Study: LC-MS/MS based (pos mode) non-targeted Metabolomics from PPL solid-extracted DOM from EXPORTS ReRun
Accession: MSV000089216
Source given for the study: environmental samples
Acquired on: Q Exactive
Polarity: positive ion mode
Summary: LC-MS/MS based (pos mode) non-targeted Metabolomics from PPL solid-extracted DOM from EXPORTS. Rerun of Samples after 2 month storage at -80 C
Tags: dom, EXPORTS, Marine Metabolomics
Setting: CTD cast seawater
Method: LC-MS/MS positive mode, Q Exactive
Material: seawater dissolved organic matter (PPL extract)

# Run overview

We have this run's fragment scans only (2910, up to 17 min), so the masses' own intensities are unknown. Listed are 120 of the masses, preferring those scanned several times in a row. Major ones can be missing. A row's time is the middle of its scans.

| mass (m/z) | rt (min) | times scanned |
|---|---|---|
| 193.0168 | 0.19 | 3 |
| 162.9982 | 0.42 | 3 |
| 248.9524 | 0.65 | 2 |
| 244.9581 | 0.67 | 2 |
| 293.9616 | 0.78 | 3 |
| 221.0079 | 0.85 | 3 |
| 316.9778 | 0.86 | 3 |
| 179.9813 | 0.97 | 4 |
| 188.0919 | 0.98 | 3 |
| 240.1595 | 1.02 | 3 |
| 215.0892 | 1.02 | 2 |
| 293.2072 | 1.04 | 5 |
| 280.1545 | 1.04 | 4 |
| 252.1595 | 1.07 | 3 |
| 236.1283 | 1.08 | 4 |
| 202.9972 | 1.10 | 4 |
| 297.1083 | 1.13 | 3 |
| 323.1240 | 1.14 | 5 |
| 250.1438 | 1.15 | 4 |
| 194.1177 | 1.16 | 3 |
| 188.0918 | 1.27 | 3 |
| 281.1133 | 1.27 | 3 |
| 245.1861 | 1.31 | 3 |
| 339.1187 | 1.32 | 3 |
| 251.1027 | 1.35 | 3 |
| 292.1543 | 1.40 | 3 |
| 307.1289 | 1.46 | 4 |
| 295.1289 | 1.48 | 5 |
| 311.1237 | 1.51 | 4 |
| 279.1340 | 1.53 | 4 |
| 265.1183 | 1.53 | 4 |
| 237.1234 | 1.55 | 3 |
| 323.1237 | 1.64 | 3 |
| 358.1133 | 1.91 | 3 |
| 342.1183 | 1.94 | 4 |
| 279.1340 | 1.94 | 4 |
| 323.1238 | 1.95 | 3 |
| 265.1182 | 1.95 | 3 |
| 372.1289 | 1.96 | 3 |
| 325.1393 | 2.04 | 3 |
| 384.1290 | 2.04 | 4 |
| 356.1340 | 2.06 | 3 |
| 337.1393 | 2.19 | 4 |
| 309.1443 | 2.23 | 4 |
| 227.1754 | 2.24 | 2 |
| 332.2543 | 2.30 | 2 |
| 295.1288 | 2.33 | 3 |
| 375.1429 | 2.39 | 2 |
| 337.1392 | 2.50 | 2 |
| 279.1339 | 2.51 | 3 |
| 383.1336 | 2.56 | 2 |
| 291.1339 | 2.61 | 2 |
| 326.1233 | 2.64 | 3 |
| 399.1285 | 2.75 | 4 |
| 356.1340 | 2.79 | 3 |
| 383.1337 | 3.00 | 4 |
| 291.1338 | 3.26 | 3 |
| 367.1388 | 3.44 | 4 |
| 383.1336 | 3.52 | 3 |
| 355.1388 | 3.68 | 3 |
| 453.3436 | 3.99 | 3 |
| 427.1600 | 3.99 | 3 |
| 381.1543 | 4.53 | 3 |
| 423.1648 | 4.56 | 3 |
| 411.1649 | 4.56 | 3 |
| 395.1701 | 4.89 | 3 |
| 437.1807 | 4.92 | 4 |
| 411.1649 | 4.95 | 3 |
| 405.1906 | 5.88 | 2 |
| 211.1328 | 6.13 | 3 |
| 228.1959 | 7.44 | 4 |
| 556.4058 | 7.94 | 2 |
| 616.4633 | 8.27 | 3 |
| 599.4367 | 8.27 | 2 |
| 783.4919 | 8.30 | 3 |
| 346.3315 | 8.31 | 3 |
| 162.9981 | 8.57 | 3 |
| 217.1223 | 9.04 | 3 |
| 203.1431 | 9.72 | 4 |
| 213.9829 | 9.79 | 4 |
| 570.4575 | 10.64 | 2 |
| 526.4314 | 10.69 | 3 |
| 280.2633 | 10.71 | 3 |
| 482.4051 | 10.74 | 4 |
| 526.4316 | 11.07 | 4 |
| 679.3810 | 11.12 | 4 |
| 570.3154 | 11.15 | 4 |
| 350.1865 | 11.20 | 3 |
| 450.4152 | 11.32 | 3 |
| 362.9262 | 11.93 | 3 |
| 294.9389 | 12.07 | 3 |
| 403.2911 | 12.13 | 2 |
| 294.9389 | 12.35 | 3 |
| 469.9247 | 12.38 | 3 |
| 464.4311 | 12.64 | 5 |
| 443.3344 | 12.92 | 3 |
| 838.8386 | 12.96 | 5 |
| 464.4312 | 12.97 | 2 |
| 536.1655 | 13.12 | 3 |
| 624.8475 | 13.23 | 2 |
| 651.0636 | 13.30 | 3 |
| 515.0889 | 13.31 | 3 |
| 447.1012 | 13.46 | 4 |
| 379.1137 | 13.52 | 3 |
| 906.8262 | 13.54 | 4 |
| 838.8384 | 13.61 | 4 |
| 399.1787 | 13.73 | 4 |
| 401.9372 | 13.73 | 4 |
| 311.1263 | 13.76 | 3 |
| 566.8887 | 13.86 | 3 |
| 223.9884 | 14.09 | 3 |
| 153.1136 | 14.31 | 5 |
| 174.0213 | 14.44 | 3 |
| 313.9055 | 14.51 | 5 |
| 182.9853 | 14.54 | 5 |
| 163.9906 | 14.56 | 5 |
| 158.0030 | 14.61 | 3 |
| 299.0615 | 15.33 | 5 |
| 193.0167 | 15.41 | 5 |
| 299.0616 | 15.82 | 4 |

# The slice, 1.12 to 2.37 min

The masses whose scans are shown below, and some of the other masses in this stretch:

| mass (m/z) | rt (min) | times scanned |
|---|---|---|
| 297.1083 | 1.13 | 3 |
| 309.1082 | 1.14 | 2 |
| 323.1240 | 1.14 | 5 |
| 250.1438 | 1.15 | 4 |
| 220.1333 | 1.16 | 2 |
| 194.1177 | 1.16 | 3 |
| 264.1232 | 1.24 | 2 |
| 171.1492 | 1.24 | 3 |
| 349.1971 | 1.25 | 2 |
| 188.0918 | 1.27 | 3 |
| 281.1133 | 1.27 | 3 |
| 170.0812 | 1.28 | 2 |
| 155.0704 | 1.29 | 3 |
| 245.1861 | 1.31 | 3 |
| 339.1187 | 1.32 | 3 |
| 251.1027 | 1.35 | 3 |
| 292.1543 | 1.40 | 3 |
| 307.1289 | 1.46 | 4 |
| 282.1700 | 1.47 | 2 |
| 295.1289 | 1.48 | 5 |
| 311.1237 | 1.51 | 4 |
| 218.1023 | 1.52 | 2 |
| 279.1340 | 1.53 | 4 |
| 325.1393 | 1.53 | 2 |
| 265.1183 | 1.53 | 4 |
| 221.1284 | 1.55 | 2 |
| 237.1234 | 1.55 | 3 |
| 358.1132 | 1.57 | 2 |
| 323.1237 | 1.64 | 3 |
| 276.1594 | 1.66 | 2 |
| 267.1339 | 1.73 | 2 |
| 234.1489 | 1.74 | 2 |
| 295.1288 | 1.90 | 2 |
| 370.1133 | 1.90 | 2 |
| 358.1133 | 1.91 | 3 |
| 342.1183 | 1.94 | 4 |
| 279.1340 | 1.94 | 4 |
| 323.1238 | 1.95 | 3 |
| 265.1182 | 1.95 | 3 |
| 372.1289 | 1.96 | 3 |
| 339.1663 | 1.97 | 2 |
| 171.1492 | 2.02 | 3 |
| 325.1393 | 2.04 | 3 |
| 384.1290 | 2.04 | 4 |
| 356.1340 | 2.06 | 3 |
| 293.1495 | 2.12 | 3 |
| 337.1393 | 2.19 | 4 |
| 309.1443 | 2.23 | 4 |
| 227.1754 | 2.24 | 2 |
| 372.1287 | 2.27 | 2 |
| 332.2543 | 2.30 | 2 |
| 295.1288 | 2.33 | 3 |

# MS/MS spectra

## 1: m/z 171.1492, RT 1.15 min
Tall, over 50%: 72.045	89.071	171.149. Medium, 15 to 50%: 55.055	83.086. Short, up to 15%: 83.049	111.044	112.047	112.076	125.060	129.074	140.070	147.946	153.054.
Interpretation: C9H19N2O+; most likely C9H18N2O as [M+H]+. No structure assigned. Confidence 0.94.
Fragment ions: 171.149 C9H19N2O+ (precursor); 112.076 C6H10NO+ (loss of C3H9N); 89.071 C3H9N2O+ (loss of C6H10); 83.086 C6H11+ (loss of C3H8N2O); 83.049 C5H7O+ (loss of C4H12N2); 72.045 C3H6NO+ (loss of C6H13N); 55.055 C4H7+
Possible structures for C9H18N2O [M+H]+ (probability): 3-Cyclohexyl-1,1-dimethylurea, CN(C)C(=O)NC1CCCCC1 (0.43); none of these (0.57)

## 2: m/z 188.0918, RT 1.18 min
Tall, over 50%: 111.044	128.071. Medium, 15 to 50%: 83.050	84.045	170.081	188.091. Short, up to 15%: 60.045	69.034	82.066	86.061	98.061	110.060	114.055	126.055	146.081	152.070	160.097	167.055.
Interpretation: Composition C8H14NO4+; not identified further. Confidence 1.00.
Fragment ions: 188.091 C8H14NO4+ (precursor); 170.081 C8H12NO3+ (loss of H2O); 160.097 C7H14NO3+ (loss of CO); 152.070 C8H10NO2+ (loss of 2 H2O); 146.081 C6H12NO3+ (loss of C2H2O); 128.071 C6H10NO2+ (loss of C2H4O2); 126.055 C6H8NO2+ (loss of C2H6O2); 114.055 C5H8NO2+ (loss of C3H6O2); 111.044 C6H7O2+ (loss of C2H7NO2); 110.060 C6H8NO+ (loss of C2H6O3); 98.061 C5H8NO+ (loss of C3H6O3); 86.061 C4H8NO+; 84.045 C4H6NO+; 83.050 C5H7O+; 82.066 C5H8N+; 69.034 C4H5O+; 60.045 C2H6NO+

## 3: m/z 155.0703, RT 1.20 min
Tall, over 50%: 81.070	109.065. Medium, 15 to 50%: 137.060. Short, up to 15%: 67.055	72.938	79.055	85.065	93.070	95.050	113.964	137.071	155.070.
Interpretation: C8H11O3+; most likely C8H10O3 as [M+H]+. No structure assigned. Confidence 0.75.
Fragment ions: 155.070 C8H11O3+ (precursor); 137.060 C8H9O2+ (loss of H2O); 109.065 C7H9O+ (loss of CH2O2); 95.050 C6H7O+ (loss of C2H4O2); 93.070 C7H9+ (loss of CH2O3); 85.065 C5H9O+ (loss of C3H2O2); 81.070 C6H9+ (loss of C2H2O3); 79.055 C6H7+ (loss of C2H4O3); 67.055 C5H7+ (loss of C3H4O3)

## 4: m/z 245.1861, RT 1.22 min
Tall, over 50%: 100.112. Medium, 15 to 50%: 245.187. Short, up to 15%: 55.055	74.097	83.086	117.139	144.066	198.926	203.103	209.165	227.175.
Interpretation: C12H25N2O3+; most likely C12H24N2O3 as [M+H]+. No structure assigned. Confidence 0.96.
Fragment ions: 245.187 C12H25N2O3+ (precursor); 209.165 C12H21N2O+ (loss of 2 H2O); 144.066 C6H10NO3+; 117.139 C6H17N2+; 100.112 C6H14N+; 83.086 C6H11+; 74.097 C4H12N+; 55.055 C4H7+
Possible structures for C12H24N2O3 [M+H]+ (probability): 6-(6-aminohexylamino)-6-oxohexanoic acid, NCCCCCCNC(=O)CCCCC(=O)O (in silico) (0.19); none of these (0.81)

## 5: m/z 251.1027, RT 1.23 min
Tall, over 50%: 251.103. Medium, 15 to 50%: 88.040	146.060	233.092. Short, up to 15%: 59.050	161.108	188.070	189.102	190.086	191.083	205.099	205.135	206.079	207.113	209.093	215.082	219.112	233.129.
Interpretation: Composition C12H15N2O4+; not identified further. Confidence 0.99.
Fragment ions: 251.103 C12H15N2O4+ (precursor); 233.092 C12H13N2O3+ (loss of H2O); 215.082 C12H11N2O2+ (loss of 2 H2O); 209.093 C10H13N2O3+ (loss of C2H2O); 207.113 C11H15N2O2+ (loss of CO2); 191.083 C10H11N2O2+ (loss of C2H4O2); 190.086 C11H12NO2+ (loss of CH3NO2); 189.102 C11H13N2O+ (loss of CH2O3); 161.108 C10H13N2+ (loss of C2H2O4); 146.060 C9H8NO+; 88.040 C3H6NO2+; 59.050 C3H7O+

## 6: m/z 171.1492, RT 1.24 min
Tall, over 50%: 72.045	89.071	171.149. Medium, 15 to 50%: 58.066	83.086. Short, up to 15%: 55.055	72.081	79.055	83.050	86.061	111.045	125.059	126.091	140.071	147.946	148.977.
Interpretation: C9H19N2O+; most likely C9H18N2O as [M+H]+. No structure assigned. Confidence 0.93.
Fragment ions: 171.149 C9H19N2O+ (precursor); 126.091 C7H12NO+ (loss of C2H7N); 89.071 C3H9N2O+ (loss of C6H10); 86.061 C4H8NO+ (loss of C5H11N); 83.086 C6H11+ (loss of C3H8N2O); 83.050 C5H7O+ (loss of C4H12N2); 79.055 C6H7+; 72.081 C4H10N+ (loss of C5H9NO); 72.045 C3H6NO+ (loss of C6H13N); 58.066 C3H8N+; 55.055 C4H7+
Possible structures for C9H18N2O [M+H]+ (probability): 3-Cyclohexyl-1,1-dimethylurea, CN(C)C(=O)NC1CCCCC1 (0.43); none of these (0.57)

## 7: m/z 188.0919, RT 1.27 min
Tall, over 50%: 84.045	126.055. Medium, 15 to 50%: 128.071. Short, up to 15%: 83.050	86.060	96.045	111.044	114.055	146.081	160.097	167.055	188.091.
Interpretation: Composition C8H14NO4+; not identified further. Confidence 1.00.
Fragment ions: 188.091 C8H14NO4+ (precursor); 160.097 C7H14NO3+ (loss of CO); 146.081 C6H12NO3+ (loss of C2H2O); 128.071 C6H10NO2+ (loss of C2H4O2); 126.055 C6H8NO2+ (loss of C2H6O2); 114.055 C5H8NO2+ (loss of C3H6O2); 111.044 C6H7O2+ (loss of C2H7NO2); 96.045 C5H6NO+ (loss of C3H8O3); 86.060 C4H8NO+; 84.045 C4H6NO+; 83.050 C5H7O+

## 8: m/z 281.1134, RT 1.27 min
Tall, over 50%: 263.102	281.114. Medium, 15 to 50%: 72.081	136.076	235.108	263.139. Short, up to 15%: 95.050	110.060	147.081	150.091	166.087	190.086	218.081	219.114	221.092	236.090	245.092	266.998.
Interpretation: Composition C13H17N2O5+; not identified further. Confidence 0.97.
Fragment ions: 281.114 C13H17N2O5+ (precursor); 263.102 C13H15N2O4+ (loss of H2O); 245.092 C13H13N2O3+ (loss of 2 H2O); 235.108 C12H15N2O3+ (loss of CH2O2); 221.092 C11H13N2O3+ (loss of C2H4O2); 219.114 C12H15N2O2+ (loss of CH2O3); 218.081 C12H12NO3+ (loss of CH5NO2); 190.086 C11H12NO2+ (loss of C2H5NO3); 166.087 C9H12NO2+; 147.081 C10H11O+; 136.076 C8H10NO+; 110.060 C6H8NO+; 95.050 C6H7O+; 72.081 C4H10N+

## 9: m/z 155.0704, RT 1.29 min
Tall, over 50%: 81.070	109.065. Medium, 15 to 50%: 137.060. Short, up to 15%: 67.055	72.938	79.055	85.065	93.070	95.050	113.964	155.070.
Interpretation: C8H11O3+; most likely C8H10O3 as [M+H]+. No structure assigned. Confidence 0.75.
Fragment ions: 155.070 C8H11O3+ (precursor); 137.060 C8H9O2+ (loss of H2O); 109.065 C7H9O+ (loss of CH2O2); 95.050 C6H7O+ (loss of C2H4O2); 93.070 C7H9+ (loss of CH2O3); 85.065 C5H9O+ (loss of C3H2O2); 81.070 C6H9+ (loss of C2H2O3); 79.055 C6H7+ (loss of C2H4O3); 67.055 C5H7+ (loss of C3H4O3)

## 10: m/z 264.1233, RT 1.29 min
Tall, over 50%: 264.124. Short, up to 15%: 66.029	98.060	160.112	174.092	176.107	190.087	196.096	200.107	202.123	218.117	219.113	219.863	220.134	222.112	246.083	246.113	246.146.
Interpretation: Composition C14H18NO4+; not identified further. Confidence 1.00.
Fragment ions: 264.124 C14H18NO4+ (precursor); 246.113 C14H16NO3+ (loss of H2O); 222.112 C12H16NO3+ (loss of C2H2O); 220.134 C13H18NO2+ (loss of CO2); 218.117 C13H16NO2+ (loss of CH2O2); 202.123 C13H16NO+ (loss of CH2O3); 200.107 C13H14NO+ (loss of CH2O2 + H2O); 196.096 C10H14NO3+ (loss of C4H4O); 190.087 C11H12NO2+ (loss of C3H6O2); 176.107 C11H14NO+ (loss of C3H4O3); 174.092 C11H12NO+ (loss of C3H6O3); 160.112 C11H14N+; 98.060 C5H8NO+

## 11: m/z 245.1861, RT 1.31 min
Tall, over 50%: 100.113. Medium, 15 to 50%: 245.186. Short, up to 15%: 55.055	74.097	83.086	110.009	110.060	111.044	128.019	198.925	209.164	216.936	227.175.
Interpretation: C12H25N2O3+; most likely C12H24N2O3 as [M+H]+. No structure assigned. Confidence 0.93.
Fragment ions: 245.186 C12H25N2O3+ (precursor); 227.175 C12H23N2O2+ (loss of H2O); 111.044 C6H7O2+; 110.060 C6H8NO+; 100.113 C6H14N+; 83.086 C6H11+; 74.097 C4H12N+; 55.055 C4H7+
Possible structures for C12H24N2O3 [M+H]+ (probability): 6-(6-aminohexylamino)-6-oxohexanoic acid, NCCCCCCNC(=O)CCCCC(=O)O (in silico) (0.19); none of these (0.81)

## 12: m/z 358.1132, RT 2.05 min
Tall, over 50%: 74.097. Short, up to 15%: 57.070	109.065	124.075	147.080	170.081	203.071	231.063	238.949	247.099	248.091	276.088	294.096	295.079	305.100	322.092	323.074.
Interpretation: Best ion formula, uncertain: C15H20NO9+. This scan alone may not settle the call. Confidence 0.77.
Fragment ions: 322.092 C15H16NO7+ (loss of 2 H2O); 276.088 C14H14NO5+; 203.071 C12H11O3+; 170.081 C8H12NO3+; 124.075 C7H10NO+; 109.065 C7H9O+; 74.097 C4H12N+; 57.070 C4H9+

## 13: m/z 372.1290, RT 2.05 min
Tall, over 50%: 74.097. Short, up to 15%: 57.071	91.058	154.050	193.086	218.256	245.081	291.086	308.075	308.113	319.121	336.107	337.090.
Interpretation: Best ion formula, uncertain: C16H22NO9+. This scan alone may not settle the call. Confidence 0.90.
Fragment ions: 308.113 C15H18NO6+ (loss of CH2O2 + H2O); 245.081 C14H13O4+; 193.086 C11H13O3+; 154.050 C7H8NO3+; 57.071 C4H9+

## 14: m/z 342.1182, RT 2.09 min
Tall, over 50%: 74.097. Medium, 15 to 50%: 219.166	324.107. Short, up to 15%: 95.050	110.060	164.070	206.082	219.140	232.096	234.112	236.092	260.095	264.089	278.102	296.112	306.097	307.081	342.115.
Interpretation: C15H20NO8+; most likely C15H19NO8 as [M+H]+. No structure assigned. This scan alone may not settle the call. Confidence 0.83.
Fragment ions: 307.081 C15H15O7+ (loss of H2O + NH3); 306.097 C15H16NO6+ (loss of 2 H2O); 278.102 C14H16NO5+ (loss of CH2O2 + H2O); 236.092 C12H14NO4+; 234.112 C13H16NO3+; 206.082 C11H12NO3+; 164.070 C9H10NO2+; 110.060 C6H8NO+; 95.050 C6H7O+; 74.097 C4H12N+

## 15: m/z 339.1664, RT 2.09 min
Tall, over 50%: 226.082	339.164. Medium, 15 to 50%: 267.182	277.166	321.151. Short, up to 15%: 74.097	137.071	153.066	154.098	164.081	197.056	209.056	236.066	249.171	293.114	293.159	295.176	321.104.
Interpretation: Ranked ion formulas (unconfirmed): C15H23N4O5+, score 0.71. Top candidate: [M+H]+ of C15H22N4O5. Assuming C15H23N4O5+: fragment formulas: 293.114 C14H17N2O5+, 277.166 C14H21N4O2+, 267.182 C13H23N4O2+, 249.171 C13H21N4O+, 226.082 C9H12N3O4+, 209.056 C9H9N2O4+, 197.056 C8H9N2O4+, 154.098 C7H12N3O+, 153.066 C7H9N2O2+, 137.071 C7H9N2O+, 74.097 C4H12N+.

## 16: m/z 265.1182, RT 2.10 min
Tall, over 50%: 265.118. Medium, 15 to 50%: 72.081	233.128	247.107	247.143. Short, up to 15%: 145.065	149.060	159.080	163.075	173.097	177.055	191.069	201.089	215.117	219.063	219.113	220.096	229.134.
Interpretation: Composition C13H17N2O4+; not identified further. This scan alone may not settle the call.

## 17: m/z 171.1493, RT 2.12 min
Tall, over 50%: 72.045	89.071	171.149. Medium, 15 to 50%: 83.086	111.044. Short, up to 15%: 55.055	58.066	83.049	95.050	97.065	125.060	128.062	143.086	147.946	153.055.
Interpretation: Tentatively 3-Cyclohexyl-1,1-dimethylurea, CN(C)C(=O)NC1CCCCC1 (C9H18N2O, [M+H]+). Confidence 0.54.
Fragment ions: 171.149 C9H19N2O+ (precursor); 97.065 C6H9O+ (loss of C3H10N2); 89.071 C3H9N2O+ (loss of C6H10); 83.086 C6H11+ (loss of C3H8N2O); 83.049 C5H7O+ (loss of C4H12N2); 72.045 C3H6NO+ (loss of C6H13N); 58.066 C3H8N+; 55.055 C4H7+
Possible structures for C9H18N2O [M+H]+ (probability): 3-Cyclohexyl-1,1-dimethylurea, CN(C)C(=O)NC1CCCCC1 (0.54); none of these (0.46)

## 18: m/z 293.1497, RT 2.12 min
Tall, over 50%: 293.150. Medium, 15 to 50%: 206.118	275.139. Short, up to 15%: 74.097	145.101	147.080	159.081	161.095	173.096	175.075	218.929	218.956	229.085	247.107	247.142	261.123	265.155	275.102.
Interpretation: Composition C15H21N2O4+; not identified further. Confidence 0.94.
Fragment ions: 293.150 C15H21N2O4+ (precursor); 265.155 C14H21N2O3+ (loss of CO); 206.118 C12H16NO2+ (loss of C3H5NO2); 175.075 C11H11O2+; 173.096 C12H13O+; 159.081 C11H11O+; 147.080 C10H11O+; 145.101 C11H13+; 74.097 C4H12N+
Possible structures for C15H20N2O4 [M+H]+ (probability): Epiderstatin, CC1CC(C)C(O)=NC1=CC(=O)CC1CC(=O)N=C(O)C1 (0.28); none of these (0.72)

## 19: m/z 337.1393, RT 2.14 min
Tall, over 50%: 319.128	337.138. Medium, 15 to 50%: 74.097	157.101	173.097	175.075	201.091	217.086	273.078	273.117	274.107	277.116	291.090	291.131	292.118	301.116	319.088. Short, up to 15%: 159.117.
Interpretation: Mass differences fit CH3NO to 292.118. Fragments with one fitting formula: 159.117 C12H15+, 157.101 C12H13+, 74.097 C4H12N+.

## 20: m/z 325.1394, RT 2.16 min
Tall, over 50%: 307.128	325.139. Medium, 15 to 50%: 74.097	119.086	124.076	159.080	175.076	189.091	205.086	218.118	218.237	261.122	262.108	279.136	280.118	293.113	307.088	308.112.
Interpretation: Best ion formula, uncertain: C15H21N2O6+. This scan alone may not settle the call. Confidence 0.87.
Fragment ions: 325.139 C15H21N2O6+ (precursor); 293.113 C14H17N2O5+ (loss of CH4O); 280.118 C14H18NO5+ (loss of CH3NO); 262.108 C14H16NO4+ (loss of CH5NO2); 218.118 C13H16NO2+; 205.086 C12H13O3+; 189.091 C12H13O2+; 175.076 C11H11O2+; 159.080 C11H11O+; 124.076 C7H10NO+; 119.086 C9H11+; 74.097 C4H12N+

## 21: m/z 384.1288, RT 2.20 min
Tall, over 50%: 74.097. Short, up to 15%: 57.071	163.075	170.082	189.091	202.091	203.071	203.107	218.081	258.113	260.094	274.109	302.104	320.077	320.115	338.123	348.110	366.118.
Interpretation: Best ion formula, uncertain: C17H22NO9+. This scan alone may not settle the call. Confidence 0.80.
Fragment ions: 366.118 C17H20NO8+ (loss of H2O); 320.077 C15H14NO7+; 302.104 C16H16NO5+; 258.113 C15H16NO3+; 218.081 C12H12NO3+; 203.107 C13H15O2+; 203.071 C12H11O3+; 189.091 C12H13O2+; 170.082 C8H12NO3+; 163.075 C10H11O2+; 74.097 C4H12N+; 57.071 C4H9+

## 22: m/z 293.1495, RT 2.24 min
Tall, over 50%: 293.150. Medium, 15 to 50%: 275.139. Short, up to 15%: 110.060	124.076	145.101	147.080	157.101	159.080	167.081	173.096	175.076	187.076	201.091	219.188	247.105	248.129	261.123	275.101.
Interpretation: Best ion formula, uncertain: C15H21N2O4+. Confidence 0.59.
Fragment ions: 293.150 C15H21N2O4+ (precursor); 261.123 C14H17N2O3+ (loss of CH4O); 248.129 C14H18NO3+ (loss of CH3NO); 201.091 C13H13O2+ (loss of C2H8N2O2); 187.076 C12H11O2+; 175.076 C11H11O2+; 173.096 C12H13O+; 167.081 C8H11N2O2+; 159.080 C11H11O+; 157.101 C12H13+; 147.080 C10H11O+; 145.101 C11H13+; 124.076 C7H10NO+; 110.060 C6H8NO+

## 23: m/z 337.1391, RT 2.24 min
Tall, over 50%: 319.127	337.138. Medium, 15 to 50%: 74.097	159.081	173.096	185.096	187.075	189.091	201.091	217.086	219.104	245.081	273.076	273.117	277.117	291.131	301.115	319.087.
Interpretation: Fragments with one fitting formula: 159.081 C11H11O+.

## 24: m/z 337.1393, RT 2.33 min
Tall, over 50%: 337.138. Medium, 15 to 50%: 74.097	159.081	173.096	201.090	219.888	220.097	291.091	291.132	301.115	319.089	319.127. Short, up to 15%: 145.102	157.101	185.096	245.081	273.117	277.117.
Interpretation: Fragments with one fitting formula: 173.096 C12H13O+, 157.101 C12H13+, 145.102 C11H13+, 74.097 C4H12N+.

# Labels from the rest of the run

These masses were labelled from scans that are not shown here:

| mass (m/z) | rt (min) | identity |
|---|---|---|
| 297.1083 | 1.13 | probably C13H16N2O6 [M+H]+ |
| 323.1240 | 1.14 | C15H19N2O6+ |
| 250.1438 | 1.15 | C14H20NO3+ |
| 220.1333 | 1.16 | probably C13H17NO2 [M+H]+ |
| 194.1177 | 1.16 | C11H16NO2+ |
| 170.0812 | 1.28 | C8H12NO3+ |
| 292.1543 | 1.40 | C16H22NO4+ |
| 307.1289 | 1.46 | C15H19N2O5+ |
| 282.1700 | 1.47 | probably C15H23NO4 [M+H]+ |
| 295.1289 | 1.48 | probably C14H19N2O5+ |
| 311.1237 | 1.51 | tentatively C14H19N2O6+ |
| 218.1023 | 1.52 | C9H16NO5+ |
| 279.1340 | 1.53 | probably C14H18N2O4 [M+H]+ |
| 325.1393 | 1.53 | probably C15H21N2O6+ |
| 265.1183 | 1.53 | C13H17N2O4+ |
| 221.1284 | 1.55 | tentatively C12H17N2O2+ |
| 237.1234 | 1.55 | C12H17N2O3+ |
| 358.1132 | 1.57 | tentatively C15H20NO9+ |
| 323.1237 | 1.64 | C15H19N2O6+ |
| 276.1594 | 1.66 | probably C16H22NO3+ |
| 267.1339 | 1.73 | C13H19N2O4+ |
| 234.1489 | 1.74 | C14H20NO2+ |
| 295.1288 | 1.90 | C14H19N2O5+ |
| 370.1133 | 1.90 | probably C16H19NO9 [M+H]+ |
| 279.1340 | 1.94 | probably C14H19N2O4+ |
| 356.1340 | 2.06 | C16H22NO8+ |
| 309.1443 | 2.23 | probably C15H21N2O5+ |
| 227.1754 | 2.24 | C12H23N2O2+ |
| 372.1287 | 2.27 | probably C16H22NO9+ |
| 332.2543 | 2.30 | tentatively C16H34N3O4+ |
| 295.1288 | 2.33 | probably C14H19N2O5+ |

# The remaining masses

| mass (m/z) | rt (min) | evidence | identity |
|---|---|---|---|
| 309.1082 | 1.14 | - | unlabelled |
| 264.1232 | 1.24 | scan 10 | C14H18NO4+ |
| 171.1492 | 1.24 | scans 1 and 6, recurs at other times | probably C9H18N2O [M+H]+ (perhaps background, or a peak's tail) |
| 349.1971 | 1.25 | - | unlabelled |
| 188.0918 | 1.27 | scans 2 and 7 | C8H14NO4+ |
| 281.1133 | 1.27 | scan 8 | C13H17N2O5+ |
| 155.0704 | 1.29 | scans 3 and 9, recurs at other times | probably C8H10O3 [M+H]+ (perhaps background, or a peak's tail) |
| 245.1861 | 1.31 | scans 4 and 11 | probably C12H24N2O3 [M+H]+ |
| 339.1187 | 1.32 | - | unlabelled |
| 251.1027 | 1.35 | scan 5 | C12H15N2O4+ |
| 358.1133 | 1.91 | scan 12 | tentatively C15H20NO9+ |
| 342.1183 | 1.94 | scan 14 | probably C15H19NO8 [M+H]+ |
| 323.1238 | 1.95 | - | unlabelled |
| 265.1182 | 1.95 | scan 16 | probably C13H17N2O4+ |
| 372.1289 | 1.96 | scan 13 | tentatively C16H22NO9+ |
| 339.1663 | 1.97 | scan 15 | unlabelled |
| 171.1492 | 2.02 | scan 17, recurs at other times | tentatively 3-Cyclohexyl-1,1-dimethylurea, C9H18N2O [M+H]+ (perhaps background, or a peak's tail) |
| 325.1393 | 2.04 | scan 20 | tentatively C15H21N2O6+ |
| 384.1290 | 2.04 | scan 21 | tentatively C17H22NO9+ |
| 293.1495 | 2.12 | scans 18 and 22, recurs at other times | C15H21N2O4+ (perhaps background, or a peak's tail) |
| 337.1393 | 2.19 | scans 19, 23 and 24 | unlabelled |